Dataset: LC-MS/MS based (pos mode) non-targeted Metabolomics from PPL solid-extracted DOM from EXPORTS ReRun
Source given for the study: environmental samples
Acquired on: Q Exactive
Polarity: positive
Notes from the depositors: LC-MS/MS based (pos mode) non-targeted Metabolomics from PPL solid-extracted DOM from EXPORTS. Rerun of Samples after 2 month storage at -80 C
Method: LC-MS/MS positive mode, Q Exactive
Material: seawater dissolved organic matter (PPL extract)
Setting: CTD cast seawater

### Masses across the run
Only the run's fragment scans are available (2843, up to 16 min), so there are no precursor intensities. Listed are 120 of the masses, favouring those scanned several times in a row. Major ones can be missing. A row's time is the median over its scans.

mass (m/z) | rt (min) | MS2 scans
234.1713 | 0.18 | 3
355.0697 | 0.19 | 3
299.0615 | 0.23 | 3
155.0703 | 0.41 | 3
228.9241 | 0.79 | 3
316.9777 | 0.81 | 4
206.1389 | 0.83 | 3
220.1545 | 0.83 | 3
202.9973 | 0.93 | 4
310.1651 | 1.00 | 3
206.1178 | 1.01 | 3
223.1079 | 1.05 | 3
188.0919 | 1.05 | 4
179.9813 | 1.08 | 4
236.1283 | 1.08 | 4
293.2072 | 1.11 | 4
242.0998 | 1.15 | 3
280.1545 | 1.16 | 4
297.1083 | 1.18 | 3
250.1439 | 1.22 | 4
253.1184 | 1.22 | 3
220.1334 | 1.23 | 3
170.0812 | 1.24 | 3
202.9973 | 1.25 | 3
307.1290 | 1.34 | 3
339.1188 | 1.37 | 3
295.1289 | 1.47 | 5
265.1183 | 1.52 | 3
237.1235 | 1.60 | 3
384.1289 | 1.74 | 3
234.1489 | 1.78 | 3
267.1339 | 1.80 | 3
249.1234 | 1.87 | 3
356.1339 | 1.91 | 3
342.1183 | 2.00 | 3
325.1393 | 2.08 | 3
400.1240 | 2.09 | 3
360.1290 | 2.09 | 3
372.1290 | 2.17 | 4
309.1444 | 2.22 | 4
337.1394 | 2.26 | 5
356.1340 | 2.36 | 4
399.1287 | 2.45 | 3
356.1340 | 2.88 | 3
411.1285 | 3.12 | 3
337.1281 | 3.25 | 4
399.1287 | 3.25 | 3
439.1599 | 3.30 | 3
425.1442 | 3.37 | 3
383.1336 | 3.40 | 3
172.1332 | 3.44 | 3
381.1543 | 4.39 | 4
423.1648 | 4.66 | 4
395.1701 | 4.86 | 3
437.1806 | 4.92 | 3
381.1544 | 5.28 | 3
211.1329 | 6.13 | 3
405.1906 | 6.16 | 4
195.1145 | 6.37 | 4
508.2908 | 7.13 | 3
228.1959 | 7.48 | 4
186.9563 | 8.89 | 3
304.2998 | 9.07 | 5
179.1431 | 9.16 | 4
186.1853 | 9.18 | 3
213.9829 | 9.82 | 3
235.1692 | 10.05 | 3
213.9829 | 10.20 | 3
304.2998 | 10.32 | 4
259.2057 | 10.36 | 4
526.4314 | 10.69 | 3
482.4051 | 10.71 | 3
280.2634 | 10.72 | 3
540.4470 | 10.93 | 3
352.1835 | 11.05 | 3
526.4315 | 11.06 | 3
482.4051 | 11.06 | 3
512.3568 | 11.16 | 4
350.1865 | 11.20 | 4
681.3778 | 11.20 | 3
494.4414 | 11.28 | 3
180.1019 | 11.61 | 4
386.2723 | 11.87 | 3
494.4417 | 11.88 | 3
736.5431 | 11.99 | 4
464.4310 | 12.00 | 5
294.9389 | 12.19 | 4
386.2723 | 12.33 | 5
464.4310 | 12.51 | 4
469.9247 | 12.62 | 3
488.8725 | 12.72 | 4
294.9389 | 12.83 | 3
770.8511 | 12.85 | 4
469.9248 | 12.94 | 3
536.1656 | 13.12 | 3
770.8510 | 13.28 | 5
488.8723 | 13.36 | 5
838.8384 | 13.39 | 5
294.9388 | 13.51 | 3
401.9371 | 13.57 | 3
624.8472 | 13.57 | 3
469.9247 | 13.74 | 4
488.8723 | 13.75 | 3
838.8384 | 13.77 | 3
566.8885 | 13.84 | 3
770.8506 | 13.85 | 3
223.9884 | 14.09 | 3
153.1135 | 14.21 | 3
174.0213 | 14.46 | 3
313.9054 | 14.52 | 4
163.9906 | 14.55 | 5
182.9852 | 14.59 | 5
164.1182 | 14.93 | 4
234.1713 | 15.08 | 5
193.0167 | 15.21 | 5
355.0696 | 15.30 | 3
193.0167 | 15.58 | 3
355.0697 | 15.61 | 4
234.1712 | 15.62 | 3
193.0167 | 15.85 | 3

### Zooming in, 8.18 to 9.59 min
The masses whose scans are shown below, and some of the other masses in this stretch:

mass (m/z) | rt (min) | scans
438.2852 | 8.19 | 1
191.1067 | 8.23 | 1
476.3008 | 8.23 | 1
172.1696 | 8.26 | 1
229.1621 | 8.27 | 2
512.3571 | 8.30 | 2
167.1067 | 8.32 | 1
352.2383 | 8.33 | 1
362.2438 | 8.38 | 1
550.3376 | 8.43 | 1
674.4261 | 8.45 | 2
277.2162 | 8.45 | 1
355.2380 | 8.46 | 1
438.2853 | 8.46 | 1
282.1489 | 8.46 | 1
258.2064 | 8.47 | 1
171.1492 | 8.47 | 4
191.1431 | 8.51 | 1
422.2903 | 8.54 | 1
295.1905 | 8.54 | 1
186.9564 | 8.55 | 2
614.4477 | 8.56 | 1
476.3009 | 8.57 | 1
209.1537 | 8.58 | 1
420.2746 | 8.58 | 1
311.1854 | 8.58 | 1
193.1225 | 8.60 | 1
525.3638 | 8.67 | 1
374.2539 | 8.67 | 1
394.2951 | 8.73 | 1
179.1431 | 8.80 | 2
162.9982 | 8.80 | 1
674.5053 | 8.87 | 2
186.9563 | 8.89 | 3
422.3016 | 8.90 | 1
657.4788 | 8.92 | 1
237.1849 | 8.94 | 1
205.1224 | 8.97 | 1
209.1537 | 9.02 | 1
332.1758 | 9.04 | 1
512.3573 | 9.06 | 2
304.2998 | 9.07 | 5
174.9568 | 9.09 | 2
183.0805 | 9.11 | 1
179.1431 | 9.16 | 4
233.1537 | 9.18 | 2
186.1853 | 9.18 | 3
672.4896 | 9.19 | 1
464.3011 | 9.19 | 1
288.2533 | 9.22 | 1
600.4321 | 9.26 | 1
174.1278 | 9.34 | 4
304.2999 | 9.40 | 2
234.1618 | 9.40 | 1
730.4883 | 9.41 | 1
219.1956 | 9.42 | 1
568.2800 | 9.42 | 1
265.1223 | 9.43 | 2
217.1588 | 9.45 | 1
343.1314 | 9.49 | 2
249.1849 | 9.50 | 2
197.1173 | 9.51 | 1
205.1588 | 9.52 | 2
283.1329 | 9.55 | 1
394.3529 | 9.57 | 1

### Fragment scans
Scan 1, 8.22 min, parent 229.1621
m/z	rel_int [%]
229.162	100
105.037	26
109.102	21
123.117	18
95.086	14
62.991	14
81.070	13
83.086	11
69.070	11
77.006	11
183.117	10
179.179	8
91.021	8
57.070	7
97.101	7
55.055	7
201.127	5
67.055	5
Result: Ion formula probably C13H25OS+. Estimated probability 0.56.
Peak assignments: 229.162 C13H25OS+ precursor | 179.179 C13H23+ (loss of H2OS) | 123.117 C9H15+ | 109.102 C8H13+ | 105.037 C4H9OS+ | 97.101 C7H13+ | 95.086 C7H11+ | 91.021 C3H7OS+ | 83.086 C6H11+ | 81.070 C6H9+ | 77.006 C2H5OS+ | 69.070 C5H9+ | 67.055 C5H7+ | 62.991 CH3OS+ | 57.070 C4H9+ | 55.055 C4H7+

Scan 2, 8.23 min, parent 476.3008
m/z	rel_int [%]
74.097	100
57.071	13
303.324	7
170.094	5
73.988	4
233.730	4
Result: Ion formula probably C27H42NO6+. This scan alone may not settle the call. Estimated probability 0.79.
Peak assignments: 74.097 C4H12N+ | 73.988 CNO3+ | 57.071 C4H9+

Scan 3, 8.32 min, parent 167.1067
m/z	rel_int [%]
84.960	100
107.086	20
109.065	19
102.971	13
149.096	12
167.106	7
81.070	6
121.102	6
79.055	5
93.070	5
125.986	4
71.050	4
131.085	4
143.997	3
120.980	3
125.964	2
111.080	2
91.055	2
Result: C10H15O2+; most likely C10H14O2 as [M+H]+. No structure assigned. Much of the strong signal is not assigned to this ion.

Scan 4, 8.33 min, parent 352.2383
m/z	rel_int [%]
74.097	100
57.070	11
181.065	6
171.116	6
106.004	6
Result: Ion formula probably C22H30N3O+. Estimated probability 0.52.
Peak assignments: 181.065 C13H9O+ | 106.004 C4N3O+ | 74.097 C4H12N+ | 57.070 C4H9+

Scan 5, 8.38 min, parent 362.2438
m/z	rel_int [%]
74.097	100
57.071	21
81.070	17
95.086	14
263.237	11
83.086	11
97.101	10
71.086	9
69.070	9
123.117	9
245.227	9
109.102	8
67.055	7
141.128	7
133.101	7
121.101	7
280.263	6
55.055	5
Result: Candidate ion formulas, none certain: C20H32N3O3+ 0.68. The first would be C20H31N3O3 as [M+H]+. Under C20H32N3O3+: assigned product ions: 263.237 C18H31O+, 245.227 C18H29+, 141.128 C9H17O+, 133.101 C10H13+, 123.117 C9H15+, 121.101 C9H13+, 109.102 C8H13+, 97.101 C7H13+, 95.086 C7H11+, 83.086 C6H11+, 81.070 C6H9+, 74.097 C4H12N+, 71.086 C5H11+, 69.070 C5H9+, 67.055 C5H7+, 57.071 C4H9+, 55.055 C4H7+. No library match.

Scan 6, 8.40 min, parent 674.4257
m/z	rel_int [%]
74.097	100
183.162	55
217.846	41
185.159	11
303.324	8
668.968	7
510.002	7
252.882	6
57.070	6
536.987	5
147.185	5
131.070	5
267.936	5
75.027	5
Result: By mass alone: 131.070 C6H11O3+, 74.097 C4H12N+, 57.070 C4H9+. No confident formula. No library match.

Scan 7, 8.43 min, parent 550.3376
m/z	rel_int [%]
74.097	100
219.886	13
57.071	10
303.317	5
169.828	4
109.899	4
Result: By mass alone: 74.097 C4H12N+, 57.071 C4H9+. Candidate ion formulas, none certain: C30H48NO8+ 0.48. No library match.

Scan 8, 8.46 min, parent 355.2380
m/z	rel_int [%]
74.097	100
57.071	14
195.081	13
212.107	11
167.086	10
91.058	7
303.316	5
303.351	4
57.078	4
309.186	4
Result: Composition C22H31N2O2+; not identified further. Estimated probability 0.98.
Peak assignments: 212.107 C14H14NO+ | 195.081 C14H11O+ | 167.086 C13H11+ | 74.097 C4H12N+ | 57.071 C4H9+

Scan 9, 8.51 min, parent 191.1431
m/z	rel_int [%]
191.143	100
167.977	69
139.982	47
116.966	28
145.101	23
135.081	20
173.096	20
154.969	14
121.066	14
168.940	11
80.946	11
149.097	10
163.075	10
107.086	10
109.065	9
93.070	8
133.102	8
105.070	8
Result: Composition C13H19O+; not identified further.

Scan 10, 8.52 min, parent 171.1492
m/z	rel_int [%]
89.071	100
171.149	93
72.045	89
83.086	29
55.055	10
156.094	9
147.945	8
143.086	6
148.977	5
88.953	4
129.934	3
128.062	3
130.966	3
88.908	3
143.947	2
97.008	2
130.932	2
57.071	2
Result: C9H19N2O+; most likely C9H18N2O as [M+H]+. No structure assigned. Estimated probability 0.89.
Chance of each structure for C9H18N2O [M+H]+: 3-Cyclohexyl-1,1-dimethylurea, CN(C)C(=O)NC1CCCCC1: 0.14 | other: 0.86
Peak assignments: 171.149 C9H19N2O+ precursor | 89.071 C3H9N2O+ (loss of C6H10) | 83.086 C6H11+ (loss of C3H8N2O) | 72.045 C3H6NO+ (loss of C6H13N) | 55.055 C4H7+

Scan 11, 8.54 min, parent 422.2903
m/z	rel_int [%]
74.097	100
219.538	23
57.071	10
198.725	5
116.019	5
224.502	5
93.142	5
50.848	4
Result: Ion formula probably C24H40NO5+. Estimated probability 0.80.
Peak assignments: 74.097 C4H12N+ | 57.071 C4H9+

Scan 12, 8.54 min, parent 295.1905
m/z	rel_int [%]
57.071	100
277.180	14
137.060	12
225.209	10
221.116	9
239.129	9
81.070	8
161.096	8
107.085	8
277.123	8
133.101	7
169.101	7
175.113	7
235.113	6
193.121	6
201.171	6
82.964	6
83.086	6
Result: [M+H]+ of C17H26O4; a weak lead is CC(C)(C)C1=CC(O)(CCC(=O)O)C=C(C(C)(C)C)C1=O or something close to it. Estimated probability 0.56.
Chance of each structure for C17H26O4 [M+H]+: CC(C)(C)C1=CC(O)(CCC(=O)O)C=C(C(C)(C)C)C1=O: 0.24 | other: 0.76
Peak assignments: 277.180 C17H25O3+ (loss of H2O) | 239.129 C13H19O4+ (loss of C4H8) | 175.113 C12H15O+ | 161.096 C11H13O+ | 137.060 C8H9O2+ | 133.101 C10H13+ | 107.085 C8H11+ | 83.086 C6H11+ | 81.070 C6H9+ | 57.071 C4H9+

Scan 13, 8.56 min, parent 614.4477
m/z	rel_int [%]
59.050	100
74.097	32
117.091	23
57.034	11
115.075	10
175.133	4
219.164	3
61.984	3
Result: Ion formula probably C30H64NO11+. Estimated probability 0.68. Class: Organooxygen compounds.
Peak assignments: 117.091 C6H13O2+ | 115.075 C6H11O2+ | 59.050 C3H7O+ | 57.034 C3H5O+

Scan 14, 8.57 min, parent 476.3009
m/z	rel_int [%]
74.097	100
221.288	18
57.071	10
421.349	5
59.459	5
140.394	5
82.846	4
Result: Ion formula probably C27H42NO6+. Estimated probability 0.60.
Peak assignments: 74.097 C4H12N+ | 57.071 C4H9+

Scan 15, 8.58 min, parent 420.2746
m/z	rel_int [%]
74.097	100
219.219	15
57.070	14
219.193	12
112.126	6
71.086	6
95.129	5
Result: Ion formula probably C24H38NO5+. This scan alone may not settle the call. Estimated probability 0.72.
Peak assignments: 74.097 C4H12N+ | 71.086 C5H11+ | 57.070 C4H9+

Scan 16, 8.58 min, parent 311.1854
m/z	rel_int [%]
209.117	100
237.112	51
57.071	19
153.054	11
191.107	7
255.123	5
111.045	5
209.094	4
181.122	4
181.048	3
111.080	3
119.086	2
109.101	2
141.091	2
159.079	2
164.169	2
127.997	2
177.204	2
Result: C17H27O5+; most likely C17H26O5 as [M+H]+. No structure assigned. This scan alone may not settle the call. Estimated probability 0.84.
Peak assignments: 255.123 C13H19O5+ (loss of C4H8) | 237.112 C13H17O4+ (loss of C4H10O) | 209.117 C12H17O3+ | 191.107 C12H15O2+ | 153.054 C8H9O3+ | 111.045 C6H7O2+ | 57.071 C4H9+

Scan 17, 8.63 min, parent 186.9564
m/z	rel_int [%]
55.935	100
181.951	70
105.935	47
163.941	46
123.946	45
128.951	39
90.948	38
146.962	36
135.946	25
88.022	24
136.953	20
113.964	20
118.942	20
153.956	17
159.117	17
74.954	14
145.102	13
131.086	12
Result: Reads as inorganic or metal-containing ion. Estimated probability 0.80.

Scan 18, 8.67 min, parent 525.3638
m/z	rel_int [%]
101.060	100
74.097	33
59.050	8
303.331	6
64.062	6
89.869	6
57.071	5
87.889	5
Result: By mass alone: 101.060 C5H9O2+, 74.097 C4H12N+. No confident formula. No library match.

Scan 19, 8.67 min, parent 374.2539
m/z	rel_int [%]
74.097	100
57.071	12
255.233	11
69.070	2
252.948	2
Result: Ion formula probably C19H36NO6+. Estimated probability 0.82.
Peak assignments: 255.233 C16H31O2+ | 74.097 C4H12N+ | 57.071 C4H9+

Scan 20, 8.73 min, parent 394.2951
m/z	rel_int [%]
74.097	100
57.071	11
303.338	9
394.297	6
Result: Composition C23H40NO4+; not identified further. Estimated probability 0.97.
Peak assignments: 394.297 C23H40NO4+ precursor | 74.097 C4H12N+ | 57.071 C4H9+

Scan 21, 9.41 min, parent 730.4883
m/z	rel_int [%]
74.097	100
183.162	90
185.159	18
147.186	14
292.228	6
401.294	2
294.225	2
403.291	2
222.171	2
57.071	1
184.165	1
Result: By mass alone: 74.097 C4H12N+. Candidate ion formulas, none certain: C42H68NO9+ 0.45. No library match.

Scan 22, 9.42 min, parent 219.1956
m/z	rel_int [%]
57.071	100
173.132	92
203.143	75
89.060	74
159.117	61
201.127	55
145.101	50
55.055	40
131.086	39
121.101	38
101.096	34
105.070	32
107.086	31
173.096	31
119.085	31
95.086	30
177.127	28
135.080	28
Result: Composition C12H27O3+; not identified further.

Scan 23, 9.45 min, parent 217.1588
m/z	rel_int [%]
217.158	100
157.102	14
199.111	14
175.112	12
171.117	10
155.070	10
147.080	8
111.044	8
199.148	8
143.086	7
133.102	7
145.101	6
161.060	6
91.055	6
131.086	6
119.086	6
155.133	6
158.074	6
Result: Composition C15H21O+; not identified further. Estimated probability 1.00.
Chance of each structure for C15H22O2 [M+H-H2O]+: 9-phenyl nonanoic acid, O=C(O)CCCCCCCCc1ccccc1: 0.17 | other: 0.83
Peak assignments: 217.158 C15H21O+ precursor | 199.148 C15H19+ (loss of H2O) | 175.112 C12H15O+ (loss of C3H6) | 171.117 C13H15+ (loss of C2H6O) | 157.102 C12H13+ (loss of C3H8O) | 147.080 C10H11O+ (loss of C5H10) | 145.101 C11H13+ (loss of C4H8O) | 143.086 C11H11+ (loss of C4H10O) | 133.102 C10H13+ (loss of C5H8O) | 131.086 C10H11+ (loss of C5H10O) | 119.086 C9H11+ (loss of C6H10O) | 91.055 C7H7+

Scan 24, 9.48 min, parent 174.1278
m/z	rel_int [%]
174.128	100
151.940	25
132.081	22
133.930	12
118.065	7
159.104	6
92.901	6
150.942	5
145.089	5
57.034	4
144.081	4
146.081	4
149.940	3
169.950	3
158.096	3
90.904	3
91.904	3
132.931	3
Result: Composition C12H16N+; not identified further.

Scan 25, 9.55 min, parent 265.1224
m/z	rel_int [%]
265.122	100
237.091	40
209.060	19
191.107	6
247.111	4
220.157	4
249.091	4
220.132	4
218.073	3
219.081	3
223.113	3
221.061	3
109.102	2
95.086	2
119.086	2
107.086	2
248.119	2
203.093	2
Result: C18H17O2+; most likely C18H16O2 as [M+H]+. No structure assigned. Estimated probability 0.82.
Chance of each structure for C18H16O2 [M+H]+: 1,2-diethylanthracene-9,10-dione, CCc1ccc2c(c1CC)C(=O)c1ccccc1C2=O: 0.12 | 1,3-diethylanthracene-9,10-dione, CCc1cc(CC)c2c(c1)C(=O)c1ccccc1C2=O: 0.04 | 2,3-diethylanthracene-9,10-dione, CCc1cc2c(cc1CC)C(=O)c1ccccc1C2=O: 0.04 | other: 0.80
Peak assignments: 265.122 C18H17O2+ precursor | 249.091 C17H13O2+ (loss of CH4) | 237.091 C16H13O2+ (loss of C2H4) | 223.113 C16H15O+ (loss of C2H2O) | 221.061 C15H9O2+ (loss of C3H8) | 219.081 C16H11O+ (loss of C2H6O) | 209.060 C14H9O2+ (loss of C4H8) | 119.086 C9H11+ | 107.086 C8H11+ | 95.086 C7H11+

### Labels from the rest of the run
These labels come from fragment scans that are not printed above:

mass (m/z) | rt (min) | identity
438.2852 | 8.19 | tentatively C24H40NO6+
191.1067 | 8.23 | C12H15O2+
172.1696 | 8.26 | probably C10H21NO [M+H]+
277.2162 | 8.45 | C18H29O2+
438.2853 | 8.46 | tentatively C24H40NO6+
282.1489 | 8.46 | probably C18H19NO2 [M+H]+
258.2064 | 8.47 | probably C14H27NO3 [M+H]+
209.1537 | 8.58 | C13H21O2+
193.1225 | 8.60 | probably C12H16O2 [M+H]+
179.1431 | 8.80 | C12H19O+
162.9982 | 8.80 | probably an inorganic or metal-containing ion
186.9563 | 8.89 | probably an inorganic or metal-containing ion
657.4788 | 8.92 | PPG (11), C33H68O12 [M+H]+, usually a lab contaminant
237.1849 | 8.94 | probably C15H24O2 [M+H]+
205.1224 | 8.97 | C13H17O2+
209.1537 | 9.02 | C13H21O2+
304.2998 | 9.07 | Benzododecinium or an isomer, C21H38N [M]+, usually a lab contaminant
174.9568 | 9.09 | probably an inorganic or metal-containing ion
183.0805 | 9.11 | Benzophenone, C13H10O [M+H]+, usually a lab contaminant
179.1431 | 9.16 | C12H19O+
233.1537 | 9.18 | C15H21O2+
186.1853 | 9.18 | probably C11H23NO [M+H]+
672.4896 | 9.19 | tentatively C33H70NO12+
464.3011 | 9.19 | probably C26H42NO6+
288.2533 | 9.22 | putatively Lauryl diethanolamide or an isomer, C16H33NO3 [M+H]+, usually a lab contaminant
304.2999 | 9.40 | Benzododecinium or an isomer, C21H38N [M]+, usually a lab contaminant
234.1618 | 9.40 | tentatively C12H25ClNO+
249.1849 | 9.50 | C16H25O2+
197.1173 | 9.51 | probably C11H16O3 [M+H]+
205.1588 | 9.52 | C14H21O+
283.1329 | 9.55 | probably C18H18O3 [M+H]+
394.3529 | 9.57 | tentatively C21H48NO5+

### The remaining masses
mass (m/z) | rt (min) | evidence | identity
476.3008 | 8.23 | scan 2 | tentatively C27H42NO6+
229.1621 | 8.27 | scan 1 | tentatively C13H25OS+
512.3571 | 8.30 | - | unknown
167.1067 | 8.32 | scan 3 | probably C10H14O2 [M+H]+ (the spectrum may be mixed)
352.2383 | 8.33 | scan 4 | tentatively C22H30N3O+
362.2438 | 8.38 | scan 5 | unknown
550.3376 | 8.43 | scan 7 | unknown
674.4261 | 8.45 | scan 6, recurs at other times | unknown (perhaps background, or a peak's tail)
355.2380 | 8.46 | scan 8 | C22H31N2O2+
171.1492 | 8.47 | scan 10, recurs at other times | probably C9H18N2O [M+H]+ (perhaps background, or a peak's tail)
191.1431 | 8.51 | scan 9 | probably C13H19O+
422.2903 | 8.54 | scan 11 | tentatively C24H40NO5+
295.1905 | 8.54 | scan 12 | tentatively CC(C)(C)C1=CC(O)(CCC(=O)O)C=C(C(C)(C)C)C1=O or an isomer, C17H26O4 [M+H]+, usually a lab contaminant
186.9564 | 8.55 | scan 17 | probably an inorganic or metal-containing ion
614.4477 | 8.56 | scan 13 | tentatively C30H64NO11+
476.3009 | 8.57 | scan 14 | tentatively C27H42NO6+
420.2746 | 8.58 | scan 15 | tentatively C24H38NO5+
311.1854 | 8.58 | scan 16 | probably C17H26O5 [M+H]+
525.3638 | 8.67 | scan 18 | unknown
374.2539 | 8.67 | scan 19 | tentatively C19H36NO6+
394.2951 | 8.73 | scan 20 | C23H40NO4+
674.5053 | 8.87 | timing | probably [M+NH4]+ of the molecule that gives 657.4788 (PPG (11)), usually a lab contaminant
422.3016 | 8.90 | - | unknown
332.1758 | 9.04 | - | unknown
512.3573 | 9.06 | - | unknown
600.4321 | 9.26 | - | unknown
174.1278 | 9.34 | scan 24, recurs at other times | probably C12H16N+ (perhaps background, or a peak's tail)
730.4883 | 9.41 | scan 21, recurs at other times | unknown (perhaps background, or a peak's tail)
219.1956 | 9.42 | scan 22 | probably C12H27O3+
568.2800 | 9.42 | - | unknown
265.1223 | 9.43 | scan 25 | probably C18H16O2 [M+H]+
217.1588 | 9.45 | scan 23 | C15H21O+
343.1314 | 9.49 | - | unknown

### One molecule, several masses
- At 8.92 min, 2 masses probably come from one molecule, PPG (11) (C33H68O12), usually a lab contaminant: 657.4788 [M+H]+ and 674.5053 [M+NH4]+.